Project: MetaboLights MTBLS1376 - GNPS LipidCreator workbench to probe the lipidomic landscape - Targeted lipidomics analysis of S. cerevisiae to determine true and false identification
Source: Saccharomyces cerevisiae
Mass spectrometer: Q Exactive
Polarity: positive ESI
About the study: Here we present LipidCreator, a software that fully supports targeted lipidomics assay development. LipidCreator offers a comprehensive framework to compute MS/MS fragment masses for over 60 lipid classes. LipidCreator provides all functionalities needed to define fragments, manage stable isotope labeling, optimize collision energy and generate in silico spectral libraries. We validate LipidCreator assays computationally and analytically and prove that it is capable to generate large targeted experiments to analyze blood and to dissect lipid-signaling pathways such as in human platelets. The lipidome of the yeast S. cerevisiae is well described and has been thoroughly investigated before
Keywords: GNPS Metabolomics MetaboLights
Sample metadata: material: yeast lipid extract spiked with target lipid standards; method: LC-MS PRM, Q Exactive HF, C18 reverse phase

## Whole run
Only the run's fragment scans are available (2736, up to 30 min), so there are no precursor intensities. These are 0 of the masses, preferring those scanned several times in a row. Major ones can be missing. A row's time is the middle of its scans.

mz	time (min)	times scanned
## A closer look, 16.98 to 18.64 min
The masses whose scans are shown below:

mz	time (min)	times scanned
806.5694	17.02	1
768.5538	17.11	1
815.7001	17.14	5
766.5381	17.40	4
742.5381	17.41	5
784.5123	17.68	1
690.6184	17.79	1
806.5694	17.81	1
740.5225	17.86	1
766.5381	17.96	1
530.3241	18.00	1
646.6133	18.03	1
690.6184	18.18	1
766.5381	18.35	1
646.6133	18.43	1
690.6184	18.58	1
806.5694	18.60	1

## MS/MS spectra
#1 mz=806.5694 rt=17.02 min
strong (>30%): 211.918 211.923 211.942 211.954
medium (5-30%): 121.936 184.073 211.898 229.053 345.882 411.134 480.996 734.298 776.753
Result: Ion formula probably C46H81NO8P+. Much of the strong signal is not assigned to this ion.

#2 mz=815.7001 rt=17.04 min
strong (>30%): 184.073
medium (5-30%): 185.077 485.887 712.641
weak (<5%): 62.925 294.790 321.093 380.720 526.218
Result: [M+H]+ of SM 42:1;O2, C47H95N2O6P (rule-based lipid annotation). Sum composition; the individual chains are not resolved.
Peak assignments:
  184.073: C5H15NO4P+

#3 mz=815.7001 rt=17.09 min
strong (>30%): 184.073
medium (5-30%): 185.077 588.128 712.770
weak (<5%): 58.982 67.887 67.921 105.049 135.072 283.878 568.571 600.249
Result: Fragments are those of a sphingomyelin. Mass fits SM 42:1;O2, C47H95N2O6P, as [M+H]+. Sum composition; the individual chains are not resolved.
Peak assignments:
  184.073: C5H15NO4P+

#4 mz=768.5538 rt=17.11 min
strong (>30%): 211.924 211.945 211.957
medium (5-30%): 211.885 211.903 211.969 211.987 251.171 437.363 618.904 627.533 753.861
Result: Ion formula probably C43H79NO8P+. Much of the strong signal is not assigned to this ion.

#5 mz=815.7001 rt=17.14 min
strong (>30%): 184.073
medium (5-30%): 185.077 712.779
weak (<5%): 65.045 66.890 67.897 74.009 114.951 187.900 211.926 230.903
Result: Lipid: SM 42:1;O2 (C47H95N2O6P, [M+H]+).
Peak assignments:
  184.073: C5H15NO4P+

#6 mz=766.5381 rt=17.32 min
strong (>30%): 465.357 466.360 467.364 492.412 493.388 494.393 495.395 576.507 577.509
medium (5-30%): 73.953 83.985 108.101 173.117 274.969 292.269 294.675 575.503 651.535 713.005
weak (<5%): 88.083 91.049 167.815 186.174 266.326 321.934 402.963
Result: Ion formula probably C43H77NO8P+.

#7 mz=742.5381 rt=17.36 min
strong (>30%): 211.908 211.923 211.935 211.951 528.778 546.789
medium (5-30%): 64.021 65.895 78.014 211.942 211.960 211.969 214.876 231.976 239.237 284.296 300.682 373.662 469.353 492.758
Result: Ion formula probably C41H77NO8P+. A better scan would help confirm this. Much of the strong signal is not assigned to this ion.

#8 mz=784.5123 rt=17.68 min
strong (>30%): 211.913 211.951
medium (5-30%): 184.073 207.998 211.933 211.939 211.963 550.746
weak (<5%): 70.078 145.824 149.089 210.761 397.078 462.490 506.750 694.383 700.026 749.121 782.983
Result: Ion formula probably C42H75NO10P+. The call may need more than this one scan. Much of the strong signal is not assigned to this ion.

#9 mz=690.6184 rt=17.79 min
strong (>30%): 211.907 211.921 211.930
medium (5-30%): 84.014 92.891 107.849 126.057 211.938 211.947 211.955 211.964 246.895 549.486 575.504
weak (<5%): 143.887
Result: Reads as inorganic or metal-containing ion. (p = 0.80)

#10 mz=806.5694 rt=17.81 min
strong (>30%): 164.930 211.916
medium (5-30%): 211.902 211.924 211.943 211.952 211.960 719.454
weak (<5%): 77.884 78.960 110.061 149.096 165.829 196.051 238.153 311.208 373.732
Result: Ion formula probably C46H81NO8P+. Much of the strong signal is not assigned to this ion.

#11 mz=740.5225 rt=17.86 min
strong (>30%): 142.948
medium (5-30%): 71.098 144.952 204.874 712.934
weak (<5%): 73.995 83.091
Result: Ion formula probably C41H75NO8P+. Much of the strong signal is not assigned to this ion.

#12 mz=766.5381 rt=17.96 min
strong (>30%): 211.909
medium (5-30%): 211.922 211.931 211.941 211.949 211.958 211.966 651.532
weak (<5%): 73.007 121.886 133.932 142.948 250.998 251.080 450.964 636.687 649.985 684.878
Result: Ion formula probably C43H77NO8P+. A better scan would help confirm this. Much of the strong signal is not assigned to this ion.

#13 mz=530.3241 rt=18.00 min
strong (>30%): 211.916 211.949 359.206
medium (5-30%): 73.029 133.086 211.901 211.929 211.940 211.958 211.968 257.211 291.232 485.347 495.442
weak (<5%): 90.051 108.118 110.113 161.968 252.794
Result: By mass alone: 133.086 C6H13O3+, 73.029 C3H5O2+.

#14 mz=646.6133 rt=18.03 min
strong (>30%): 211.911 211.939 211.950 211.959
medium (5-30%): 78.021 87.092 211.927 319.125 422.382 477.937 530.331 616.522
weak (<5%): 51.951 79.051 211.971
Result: Reads as inorganic or metal-containing ion. A better scan would help confirm this. (p = 0.78)

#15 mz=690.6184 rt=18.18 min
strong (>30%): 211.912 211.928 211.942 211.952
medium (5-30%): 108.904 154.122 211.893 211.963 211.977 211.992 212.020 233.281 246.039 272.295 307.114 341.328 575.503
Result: Reads as inorganic or metal-containing ion. (p = 0.80)

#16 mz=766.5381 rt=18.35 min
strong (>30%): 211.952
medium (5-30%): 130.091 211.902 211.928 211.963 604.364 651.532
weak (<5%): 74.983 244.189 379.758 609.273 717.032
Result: Ion formula probably C43H77NO8P+. A better scan would help confirm this. Much of the strong signal is not assigned to this ion.

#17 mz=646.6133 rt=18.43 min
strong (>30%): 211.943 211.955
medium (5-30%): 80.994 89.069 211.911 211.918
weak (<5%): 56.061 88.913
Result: Reads as inorganic or metal-containing ion. (p = 0.65)

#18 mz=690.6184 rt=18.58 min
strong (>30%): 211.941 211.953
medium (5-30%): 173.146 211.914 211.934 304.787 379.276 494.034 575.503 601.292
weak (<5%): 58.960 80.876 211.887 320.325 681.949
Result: Reads as inorganic or metal-containing ion. (p = 0.80)

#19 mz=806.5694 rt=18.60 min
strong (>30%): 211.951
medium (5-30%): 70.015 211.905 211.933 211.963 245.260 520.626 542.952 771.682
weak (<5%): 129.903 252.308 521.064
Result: Ion formula probably C46H81NO8P+. A better scan would help confirm this. Much of the strong signal is not assigned to this ion.

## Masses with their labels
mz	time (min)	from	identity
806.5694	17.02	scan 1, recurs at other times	tentatively C46H81NO8P+ (the spectrum may be mixed) (perhaps background, or a peak's tail)
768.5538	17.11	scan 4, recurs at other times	tentatively C43H79NO8P+ (the spectrum may be mixed) (perhaps background, or a peak's tail)
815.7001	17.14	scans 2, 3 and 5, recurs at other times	SM 42:1;O2, C47H95N2O6P [M+H]+ (perhaps background, or a peak's tail)
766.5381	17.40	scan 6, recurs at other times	tentatively C43H77NO8P+ (perhaps background, or a peak's tail)
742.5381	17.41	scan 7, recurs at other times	tentatively C41H77NO8P+ (the spectrum may be mixed) (perhaps background, or a peak's tail)
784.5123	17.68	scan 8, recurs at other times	tentatively C42H75NO10P+ (the spectrum may be mixed) (perhaps background, or a peak's tail)
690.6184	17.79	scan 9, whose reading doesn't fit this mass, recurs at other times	unknown (perhaps background, or a peak's tail)
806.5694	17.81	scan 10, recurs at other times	tentatively C46H81NO8P+ (the spectrum may be mixed) (perhaps background, or a peak's tail)
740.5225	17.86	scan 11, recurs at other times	tentatively C41H75NO8P+ (the spectrum may be mixed) (perhaps background, or a peak's tail)
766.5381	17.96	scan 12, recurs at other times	tentatively C43H77NO8P+ (the spectrum may be mixed) (perhaps background, or a peak's tail)
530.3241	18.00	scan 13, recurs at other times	unknown (perhaps background, or a peak's tail)
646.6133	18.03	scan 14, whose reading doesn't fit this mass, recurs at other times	unknown (perhaps background, or a peak's tail)
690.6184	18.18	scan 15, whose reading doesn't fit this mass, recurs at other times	unknown (perhaps background, or a peak's tail)
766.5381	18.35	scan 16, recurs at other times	tentatively C43H77NO8P+ (the spectrum may be mixed) (perhaps background, or a peak's tail)
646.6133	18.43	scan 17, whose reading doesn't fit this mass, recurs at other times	unknown (perhaps background, or a peak's tail)
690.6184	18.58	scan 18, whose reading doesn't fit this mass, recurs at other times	unknown (perhaps background, or a peak's tail)
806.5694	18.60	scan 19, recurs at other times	tentatively C46H81NO8P+ (the spectrum may be mixed) (perhaps background, or a peak's tail)